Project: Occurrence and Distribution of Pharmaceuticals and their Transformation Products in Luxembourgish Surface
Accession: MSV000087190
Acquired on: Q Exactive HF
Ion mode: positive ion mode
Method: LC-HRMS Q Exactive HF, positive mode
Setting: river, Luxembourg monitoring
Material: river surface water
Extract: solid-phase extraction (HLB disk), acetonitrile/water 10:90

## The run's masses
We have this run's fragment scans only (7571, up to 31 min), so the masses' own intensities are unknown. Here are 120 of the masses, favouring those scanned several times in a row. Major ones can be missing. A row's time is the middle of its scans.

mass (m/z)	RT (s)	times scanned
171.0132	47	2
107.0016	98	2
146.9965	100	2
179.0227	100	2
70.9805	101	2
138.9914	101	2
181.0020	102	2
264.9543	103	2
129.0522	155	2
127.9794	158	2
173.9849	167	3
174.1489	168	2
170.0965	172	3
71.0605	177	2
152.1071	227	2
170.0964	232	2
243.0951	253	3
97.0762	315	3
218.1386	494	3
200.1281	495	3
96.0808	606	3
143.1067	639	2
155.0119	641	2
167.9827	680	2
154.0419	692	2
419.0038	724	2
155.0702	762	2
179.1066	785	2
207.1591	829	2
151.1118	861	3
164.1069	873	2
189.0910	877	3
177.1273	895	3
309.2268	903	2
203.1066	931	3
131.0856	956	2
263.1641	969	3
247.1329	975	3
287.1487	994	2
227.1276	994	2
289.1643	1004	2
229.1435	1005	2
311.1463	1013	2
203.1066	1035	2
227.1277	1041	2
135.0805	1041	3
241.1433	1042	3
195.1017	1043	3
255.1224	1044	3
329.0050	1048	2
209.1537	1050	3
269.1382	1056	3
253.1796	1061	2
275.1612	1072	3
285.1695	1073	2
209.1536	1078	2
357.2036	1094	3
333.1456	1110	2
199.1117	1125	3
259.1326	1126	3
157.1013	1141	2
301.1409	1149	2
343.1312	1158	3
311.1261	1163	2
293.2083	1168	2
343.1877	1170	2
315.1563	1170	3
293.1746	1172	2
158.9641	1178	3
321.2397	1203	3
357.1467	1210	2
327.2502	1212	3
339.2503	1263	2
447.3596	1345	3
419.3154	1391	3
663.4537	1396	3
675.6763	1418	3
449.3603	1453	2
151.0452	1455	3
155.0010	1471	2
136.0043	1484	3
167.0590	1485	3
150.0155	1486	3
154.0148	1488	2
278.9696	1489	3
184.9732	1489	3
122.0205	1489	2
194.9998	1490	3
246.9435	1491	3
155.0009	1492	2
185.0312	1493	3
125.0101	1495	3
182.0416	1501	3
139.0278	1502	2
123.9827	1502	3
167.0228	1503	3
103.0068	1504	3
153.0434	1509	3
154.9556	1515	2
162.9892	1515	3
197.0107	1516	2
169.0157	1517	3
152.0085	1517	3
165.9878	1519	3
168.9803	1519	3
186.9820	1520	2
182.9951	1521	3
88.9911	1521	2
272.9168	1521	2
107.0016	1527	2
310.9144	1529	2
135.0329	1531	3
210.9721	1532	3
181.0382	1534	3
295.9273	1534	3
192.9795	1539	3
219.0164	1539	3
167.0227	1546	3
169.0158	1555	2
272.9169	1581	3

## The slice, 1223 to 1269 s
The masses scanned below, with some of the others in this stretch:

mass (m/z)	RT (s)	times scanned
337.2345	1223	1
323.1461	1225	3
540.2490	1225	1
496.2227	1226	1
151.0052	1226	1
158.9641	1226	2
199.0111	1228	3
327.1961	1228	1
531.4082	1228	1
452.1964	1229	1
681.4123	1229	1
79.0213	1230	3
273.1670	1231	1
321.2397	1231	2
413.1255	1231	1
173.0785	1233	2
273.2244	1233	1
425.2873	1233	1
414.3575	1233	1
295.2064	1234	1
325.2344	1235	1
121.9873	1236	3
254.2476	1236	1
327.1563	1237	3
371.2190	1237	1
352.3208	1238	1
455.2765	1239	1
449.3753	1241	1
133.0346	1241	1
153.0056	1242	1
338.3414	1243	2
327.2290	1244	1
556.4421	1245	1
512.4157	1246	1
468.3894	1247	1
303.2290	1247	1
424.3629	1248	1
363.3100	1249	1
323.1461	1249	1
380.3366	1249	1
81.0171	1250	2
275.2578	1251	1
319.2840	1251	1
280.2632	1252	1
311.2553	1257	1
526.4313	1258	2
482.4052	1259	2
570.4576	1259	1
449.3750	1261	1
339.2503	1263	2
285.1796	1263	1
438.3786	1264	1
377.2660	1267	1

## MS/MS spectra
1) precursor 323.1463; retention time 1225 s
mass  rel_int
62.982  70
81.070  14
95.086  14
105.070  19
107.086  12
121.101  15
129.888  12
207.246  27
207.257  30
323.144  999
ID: Low-mass fragments fit 121.101 C9H13+, 107.086 C8H11+, 105.070 C8H9+, 95.086 C7H11+, 81.070 C6H9+. No formula scored well. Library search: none.

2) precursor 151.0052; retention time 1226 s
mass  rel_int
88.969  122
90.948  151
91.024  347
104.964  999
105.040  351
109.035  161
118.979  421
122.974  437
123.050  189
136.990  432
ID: Probably not a sample metabolite as such: iron adduct ion, FeC3H11O3+. Estimated probability 0.97.

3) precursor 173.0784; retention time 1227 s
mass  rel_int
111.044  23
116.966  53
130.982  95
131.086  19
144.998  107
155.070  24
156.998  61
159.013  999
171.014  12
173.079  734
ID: Best ion formula, uncertain: C6H14NaO4+. This ion alone may not settle the call. Much of the strong signal is not assigned to this ion.

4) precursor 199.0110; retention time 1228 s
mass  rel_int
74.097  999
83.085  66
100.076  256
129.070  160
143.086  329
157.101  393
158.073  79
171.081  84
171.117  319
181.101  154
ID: Probably not a sample metabolite as such: nickel adduct ion, NiC4H13O5+. A better scan would help confirm this. Estimated probability 0.72.

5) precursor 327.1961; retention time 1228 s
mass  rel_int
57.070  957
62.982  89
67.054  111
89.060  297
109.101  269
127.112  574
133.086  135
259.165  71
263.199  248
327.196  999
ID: Low-mass fragments fit 133.086 C6H13O3+, 127.112 C8H15O+, 109.101 C8H13+, 89.060 C4H9O2+, 67.054 C5H7+, 57.070 C4H9+. Commonly read as 89.060 (polyethylene glycol unit), though other structures fit. No formula scored well. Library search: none.

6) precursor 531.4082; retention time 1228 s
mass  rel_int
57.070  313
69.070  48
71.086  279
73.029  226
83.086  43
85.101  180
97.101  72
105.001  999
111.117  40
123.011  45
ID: [M+H]+ of C30H58O5S; probably CCCCCCCCCCCCOC(=O)CCSCCC(=O)OCCCCCCC(O)CCCCC or a near isomer. Estimated probability 0.87.
Assigned peaks: 57.070: C4H9+; 69.070: C5H9+; 71.086: C5H11+; 73.029: C3H5O2+; 83.086: C6H11+; 85.101: C6H13+; 97.101: C7H13+; 105.001: C3H5O2S+; 123.011: C3H7O3S+

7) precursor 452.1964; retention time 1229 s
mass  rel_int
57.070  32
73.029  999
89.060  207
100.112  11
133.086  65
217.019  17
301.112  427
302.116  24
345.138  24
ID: Ranked ion formulas (unconfirmed): C19H36NO7P2+, score 0.70. The first would be C19H35NO7P2 as [M+H]+. Assuming C19H36NO7P2+: assigned product ions: 301.112 C14H23O3P2+, 133.086 C6H13O3+, 89.060 C4H9O2+, 73.029 C3H5O2+. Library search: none.

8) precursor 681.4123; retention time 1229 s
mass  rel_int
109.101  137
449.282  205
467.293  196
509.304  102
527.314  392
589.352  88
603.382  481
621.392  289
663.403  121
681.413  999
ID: [M+Na]+ of C42H58O6; best candidate, uncertain: Fucoxanthin, CC(=O)OC1CC(C)(C)C(=C=CC(C)=CC=CC(C)=CC=CC=C(C)C=CC=C(C)C(=O)CC23OC2(C)CC(O)CC3(C)C)C(C)(O)C1. Estimated probability 0.57.
Assigned peaks: 109.101: C8H13+; 449.282: C31H38NaO+; 467.293: C31H40NaO2+; 621.392: C40H54NaO4+; 663.403: C42H56NaO5+; 681.413: precursor
Possible structures for C42H58O6 [M+Na]+ (probability): Fucoxanthin, CC(=O)OC1CC(C)(C)C(=C=CC(C)=CC=CC(C)=CC=CC=C(C)C=CC=C(C)C(=O)CC23OC2(C)CC(O)CC3(C)C)C(C)(O)C1 0.57; other 0.43

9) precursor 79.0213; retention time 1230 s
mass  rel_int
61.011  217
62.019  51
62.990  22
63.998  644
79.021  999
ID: Best structure, with high confidence: Dimethyl sulfoxide, C[S+](C)[O-] (C2H6OS, [M+H]+). Estimated probability 0.90.
Assigned peaks: 61.011: C2H5S+; 79.021: precursor
Possible structures for C2H6OS [M+H]+ (probability): Dimethyl sulfoxide, C[S+](C)[O-] 0.90; other 0.10

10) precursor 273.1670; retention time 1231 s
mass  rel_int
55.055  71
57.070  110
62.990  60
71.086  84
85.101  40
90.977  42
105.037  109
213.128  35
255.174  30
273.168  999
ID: Low-mass fragments fit 85.101 C6H13+, 71.086 C5H11+, 57.070 C4H9+, 55.055 C4H7+. No formula scored well. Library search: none.

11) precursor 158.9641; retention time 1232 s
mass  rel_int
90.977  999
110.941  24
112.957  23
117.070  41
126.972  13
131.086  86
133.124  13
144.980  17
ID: Likely salt cluster ion. Estimated probability 0.80.

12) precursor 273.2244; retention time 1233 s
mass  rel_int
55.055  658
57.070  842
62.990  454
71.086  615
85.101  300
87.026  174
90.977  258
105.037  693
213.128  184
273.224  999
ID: C16H33OS+; most likely C16H32OS as [M+H]+. No structure assigned. Estimated probability 0.77.
Assigned peaks: 55.055: C4H7+; 57.070: C4H9+; 62.990: CH3OS+; 71.086: C5H11+; 85.101: C6H13+; 87.026: C4H7S+; 105.037: C4H9OS+; 273.224: precursor

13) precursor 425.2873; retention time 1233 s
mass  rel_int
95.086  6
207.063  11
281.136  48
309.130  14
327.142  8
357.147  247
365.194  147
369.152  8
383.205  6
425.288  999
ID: The ion is C22H42NaO6+. This ion alone may not settle the call.

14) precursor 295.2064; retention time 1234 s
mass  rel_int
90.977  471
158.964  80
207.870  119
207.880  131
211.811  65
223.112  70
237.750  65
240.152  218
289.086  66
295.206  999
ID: Elutes with scan 12, and the two masses fit one molecule, C16H32OS, as [M+H]+ there and [M+Na]+ here. That would make the ion C16H32NaOS+.

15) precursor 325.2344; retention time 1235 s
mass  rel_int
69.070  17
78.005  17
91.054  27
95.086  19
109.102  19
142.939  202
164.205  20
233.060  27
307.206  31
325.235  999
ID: The ion is C17H34NaO4+. This ion alone may not settle the call.

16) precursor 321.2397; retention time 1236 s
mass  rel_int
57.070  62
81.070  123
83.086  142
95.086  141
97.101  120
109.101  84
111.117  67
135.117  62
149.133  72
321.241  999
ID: Best ion formula, uncertain: C18H34NaO3+. Estimated probability 0.50.
Assigned peaks: 57.070: C4H9+; 81.070: C6H9+; 83.086: C6H11+; 95.086: C7H11+; 97.101: C7H13+; 109.101: C8H13+; 111.117: C8H15+; 135.117: C10H15+; 149.133: C11H17+; 321.241: precursor

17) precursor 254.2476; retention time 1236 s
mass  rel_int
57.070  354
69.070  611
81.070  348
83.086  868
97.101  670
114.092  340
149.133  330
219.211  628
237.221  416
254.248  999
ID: C16H32NO+; most likely C16H31NO as [M+H]+. No structure assigned. Estimated probability 0.75.
Assigned peaks: 57.070: C4H9+; 69.070: C5H9+; 81.070: C6H9+; 83.086: C6H11+; 97.101: C7H13+; 114.092: C6H12NO+; 219.211: C16H27+; 237.221: C16H29O+; 254.248: precursor

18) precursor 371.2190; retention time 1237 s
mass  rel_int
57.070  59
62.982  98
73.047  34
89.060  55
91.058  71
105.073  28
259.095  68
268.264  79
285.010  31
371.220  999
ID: Best ion formula, uncertain: C21H32NaO4+. A better scan would help confirm this.

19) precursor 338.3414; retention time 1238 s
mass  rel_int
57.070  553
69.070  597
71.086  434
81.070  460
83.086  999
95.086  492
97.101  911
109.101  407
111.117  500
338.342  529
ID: C22H44NO+; most likely C22H43NO as [M+H]+. No structure assigned. Estimated probability 0.95.
Assigned peaks: 57.070: C4H9+; 69.070: C5H9+; 71.086: C5H11+; 81.070: C6H9+; 83.086: C6H11+; 95.086: C7H11+; 97.101: C7H13+; 109.101: C8H13+; 111.117: C8H15+; 338.342: precursor

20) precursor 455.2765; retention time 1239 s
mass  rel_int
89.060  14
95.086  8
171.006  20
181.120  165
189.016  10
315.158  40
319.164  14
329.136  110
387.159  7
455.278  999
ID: Best ion formula, uncertain: C26H40NaO5+. Estimated probability 0.79.
Assigned peaks: 95.086: C7H11+; 181.120: C9H18NaO2+; 189.016: C8H6NaO4+; 315.158: C17H24NaO4+; 329.136: C17H22NaO5+; 455.278: precursor

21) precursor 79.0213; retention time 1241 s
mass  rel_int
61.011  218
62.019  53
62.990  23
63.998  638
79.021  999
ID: Best structure, with high confidence: Dimethyl sulfoxide, C[S+](C)[O-] (C2H6OS, [M+H]+). Estimated probability 0.90.
Assigned peaks: 61.011: C2H5S+; 79.021: precursor
Possible structures for C2H6OS [M+H]+ (probability): Dimethyl sulfoxide, C[S+](C)[O-] 0.90; other 0.10

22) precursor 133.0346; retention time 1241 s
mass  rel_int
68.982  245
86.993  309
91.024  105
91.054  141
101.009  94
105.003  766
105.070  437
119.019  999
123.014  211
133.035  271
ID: Probably not a sample metabolite as such: magnesium adduct ion, MgC3H9O4+. Estimated probability 0.83.

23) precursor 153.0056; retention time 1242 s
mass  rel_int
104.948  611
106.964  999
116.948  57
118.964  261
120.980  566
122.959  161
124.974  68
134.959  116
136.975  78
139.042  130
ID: Likely inorganic or metal-containing ion. Estimated probability 0.80.

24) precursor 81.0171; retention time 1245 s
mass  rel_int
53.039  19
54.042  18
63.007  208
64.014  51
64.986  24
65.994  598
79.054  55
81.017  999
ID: Losses from the precursor: H2O to 63.007. No formula scored well. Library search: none.

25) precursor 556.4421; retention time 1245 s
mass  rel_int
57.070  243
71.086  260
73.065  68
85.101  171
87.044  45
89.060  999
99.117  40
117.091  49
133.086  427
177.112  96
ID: [M+NH4]+ of C28H58O9; probably Octaethylene glycol monododecyl ether, CCCCCCCCCCCCOCCOCCOCCOCCOCCOCCOCCOCCO or a near isomer. Estimated probability 0.74.
Assigned peaks: 57.070: C4H9+; 71.086: C5H11+; 73.065: C4H9O+; 85.101: C6H13+; 87.044: C4H7O2+; 89.060: C4H9O2+; 99.117: C7H15+; 117.091: C6H13O2+; 133.086: C6H13O3+; 177.112: C8H17O4+

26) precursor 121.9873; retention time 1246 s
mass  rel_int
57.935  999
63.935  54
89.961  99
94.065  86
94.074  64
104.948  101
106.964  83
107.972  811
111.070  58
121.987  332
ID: Likely inorganic or metal-containing ion. Estimated probability 0.80.

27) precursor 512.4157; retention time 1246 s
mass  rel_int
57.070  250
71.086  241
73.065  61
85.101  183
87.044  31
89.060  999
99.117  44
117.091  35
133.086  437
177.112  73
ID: [M+NH4]+ of C26H54O8; a weak lead is Dodecylheptaglycol, CCCCCCCCCCCCOCCOCCOCCOCCOCCOCCOCCO or something close to it. Estimated probability 0.53. Class: Organooxygen compounds.
Assigned peaks: 57.070: C4H9+; 71.086: C5H11+; 73.065: C4H9O+; 85.101: C6H13+; 89.060: C4H9O2+; 99.117: C7H15+; 133.086: C6H13O3+; 177.112: C8H17O4+

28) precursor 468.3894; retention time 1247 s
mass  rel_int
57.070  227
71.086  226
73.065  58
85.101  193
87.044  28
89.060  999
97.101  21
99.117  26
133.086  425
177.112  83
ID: [M+NH4]+ of C24H50O7; a weak lead is Hexaethylene glycol monododecyl ether, CCCCCCCCCCCCOCCOCCOCCOCCOCCOCCO or something close to it. Estimated probability 0.57. Class: Organooxygen compounds.
Assigned peaks: 57.070: C4H9+; 71.086: C5H11+; 73.065: C4H9O+; 85.101: C6H13+

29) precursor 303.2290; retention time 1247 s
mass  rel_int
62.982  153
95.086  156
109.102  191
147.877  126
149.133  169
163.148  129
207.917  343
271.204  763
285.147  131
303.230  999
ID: Best ion formula, uncertain: C18H32NaO2+. A better scan would help confirm this.

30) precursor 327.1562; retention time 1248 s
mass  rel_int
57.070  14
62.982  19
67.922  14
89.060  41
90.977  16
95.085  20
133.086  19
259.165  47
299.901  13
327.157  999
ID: Best ion formula, uncertain: C18H24NaO4+. A better scan would help confirm this.

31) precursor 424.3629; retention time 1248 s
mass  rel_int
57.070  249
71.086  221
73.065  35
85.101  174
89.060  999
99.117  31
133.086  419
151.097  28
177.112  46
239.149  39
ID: [M+NH4]+ of C22H46O6; a weak lead is Laureth-5, CCCCCCCCCCCCOCCOCCOCCOCCOCCO or something close to it. Estimated probability 0.69.
Assigned peaks: 57.070: C4H9+; 71.086: C5H11+; 85.101: C6H13+

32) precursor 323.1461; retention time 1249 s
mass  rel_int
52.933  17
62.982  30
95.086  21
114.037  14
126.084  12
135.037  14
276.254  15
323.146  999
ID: Best ion formula, uncertain: C15H24NaO6+. A better scan would help confirm this.

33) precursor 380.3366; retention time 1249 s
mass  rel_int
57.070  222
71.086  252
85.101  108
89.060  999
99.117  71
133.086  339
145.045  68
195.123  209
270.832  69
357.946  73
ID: [M+NH4]+ of C20H42O5; probably 3,6,9,12-Tetraoxatetracosan-1-ol, CCCCCCCCCCCCOCCOCCOCCOCCO or a near isomer. Estimated probability 0.79. Class: Organooxygen compounds.
Assigned peaks: 57.070: C4H9+; 71.086: C5H11+; 85.101: C6H13+; 99.117: C7H15+; 195.123: C8H19O5+

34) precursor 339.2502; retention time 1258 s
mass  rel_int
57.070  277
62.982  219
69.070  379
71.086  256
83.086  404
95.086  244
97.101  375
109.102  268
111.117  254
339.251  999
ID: Best ion formula, uncertain: C18H36NaO4+. Estimated probability 0.78.
Assigned peaks: 57.070: C4H9+; 69.070: C5H9+; 71.086: C5H11+; 83.086: C6H11+; 95.086: C7H11+; 97.101: C7H13+; 109.102: C8H13+; 111.117: C8H15+; 339.251: precursor

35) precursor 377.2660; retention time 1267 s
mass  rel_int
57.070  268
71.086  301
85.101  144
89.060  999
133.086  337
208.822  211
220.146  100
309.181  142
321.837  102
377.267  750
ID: Low-mass fragments fit 133.086 C6H13O3+, 89.060 C4H9O2+, 85.101 C6H13+, 71.086 C5H11+, 57.070 C4H9+. Commonly read as 133.086 (polyethylene glycol unit), 89.060 (polyethylene glycol unit), though other structures fit. No formula scored well. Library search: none.

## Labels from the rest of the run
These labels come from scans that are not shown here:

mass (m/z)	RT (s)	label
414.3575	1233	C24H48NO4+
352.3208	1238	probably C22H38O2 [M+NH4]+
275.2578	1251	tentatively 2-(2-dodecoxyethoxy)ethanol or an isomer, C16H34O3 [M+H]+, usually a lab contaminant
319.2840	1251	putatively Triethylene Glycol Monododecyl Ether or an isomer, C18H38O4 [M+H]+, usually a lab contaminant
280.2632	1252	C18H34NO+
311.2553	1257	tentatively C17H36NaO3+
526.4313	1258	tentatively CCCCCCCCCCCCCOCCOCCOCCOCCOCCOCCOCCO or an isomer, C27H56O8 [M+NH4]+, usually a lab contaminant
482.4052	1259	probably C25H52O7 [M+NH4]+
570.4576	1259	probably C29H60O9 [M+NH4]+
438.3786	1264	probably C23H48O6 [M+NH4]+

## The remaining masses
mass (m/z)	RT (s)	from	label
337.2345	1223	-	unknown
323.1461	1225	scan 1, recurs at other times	unknown (perhaps background, or a peak's tail)
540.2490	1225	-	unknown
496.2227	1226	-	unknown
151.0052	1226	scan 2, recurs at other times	probably an iron adduct ion (perhaps background, or a peak's tail)
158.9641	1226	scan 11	probably a salt cluster ion
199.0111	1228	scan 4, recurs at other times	probably a nickel adduct ion (perhaps background, or a peak's tail)
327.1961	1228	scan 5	unknown
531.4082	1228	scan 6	likely CCCCCCCCCCCCOC(=O)CCSCCC(=O)OCCCCCCC(O)CCCCC or an isomer, C30H58O5S [M+H]+, usually a lab contaminant
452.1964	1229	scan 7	unknown
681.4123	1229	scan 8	tentatively Fucoxanthin, C42H58O6 [M+Na]+
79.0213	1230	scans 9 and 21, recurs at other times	Dimethyl sulfoxide, C2H6OS [M+H]+, usually a lab contaminant (perhaps background, or a peak's tail)
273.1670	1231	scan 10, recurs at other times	unknown (perhaps background, or a peak's tail)
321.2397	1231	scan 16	tentatively C18H34NaO3+
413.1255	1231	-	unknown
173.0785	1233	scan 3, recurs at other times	tentatively C6H14NaO4+ (the spectrum may be mixed) (perhaps background, or a peak's tail)
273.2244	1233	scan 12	probably C16H32OS [M+H]+
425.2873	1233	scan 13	probably C22H42NaO6+
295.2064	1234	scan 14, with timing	probably [M+Na]+ of the molecule that gives 273.2244 (C16H32OS)
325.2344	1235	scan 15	probably C17H34NaO4+
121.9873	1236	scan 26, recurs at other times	probably an inorganic or metal-containing ion (perhaps background, or a peak's tail)
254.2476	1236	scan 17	probably C16H31NO [M+H]+
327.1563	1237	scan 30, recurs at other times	tentatively C18H24NaO4+ (perhaps background, or a peak's tail)
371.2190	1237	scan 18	tentatively C21H32NaO4+
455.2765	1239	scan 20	tentatively C26H40NaO5+
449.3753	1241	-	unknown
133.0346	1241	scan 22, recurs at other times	probably a magnesium adduct ion (perhaps background, or a peak's tail)
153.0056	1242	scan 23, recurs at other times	probably an inorganic or metal-containing ion (perhaps background, or a peak's tail)
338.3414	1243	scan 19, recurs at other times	probably C22H43NO [M+H]+ (perhaps background, or a peak's tail)
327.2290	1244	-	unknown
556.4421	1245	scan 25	likely Octaethylene glycol monododecyl ether or an isomer, C28H58O9 [M+NH4]+, usually a lab contaminant
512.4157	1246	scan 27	tentatively Dodecylheptaglycol or an isomer, C26H54O8 [M+NH4]+, usually a lab contaminant
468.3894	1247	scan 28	tentatively Hexaethylene glycol monododecyl ether or an isomer, C24H50O7 [M+NH4]+, usually a lab contaminant
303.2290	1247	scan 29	tentatively C18H32NaO2+
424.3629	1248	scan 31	tentatively Laureth-5 or an isomer, C22H46O6 [M+NH4]+, usually a lab contaminant
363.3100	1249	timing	probably [M+H]+ of the molecule that gives 380.3366 (likely 3,6,9,12-Tetraoxatetracosan-1-ol or an isomer), usually a lab contaminant
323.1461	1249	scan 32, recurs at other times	tentatively C15H24NaO6+ (perhaps background, or a peak's tail)
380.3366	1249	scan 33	likely 3,6,9,12-Tetraoxatetracosan-1-ol or an isomer, C20H42O5 [M+NH4]+, usually a lab contaminant
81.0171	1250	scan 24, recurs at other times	unknown (perhaps background, or a peak's tail)
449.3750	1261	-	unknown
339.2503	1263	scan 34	tentatively C18H36NaO4+
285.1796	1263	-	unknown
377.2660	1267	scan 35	unknown

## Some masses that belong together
- At 1233 s, 2 masses probably come from one molecule, C16H32OS: 273.2244 [M+H]+ and 295.2064 [M+Na]+.
- At 1249 s, 2 masses probably come from one molecule, likely 3,6,9,12-Tetraoxatetracosan-1-ol or an isomer (C20H42O5), usually a lab contaminant: 380.3366 [M+NH4]+ and 363.3100 [M+H]+.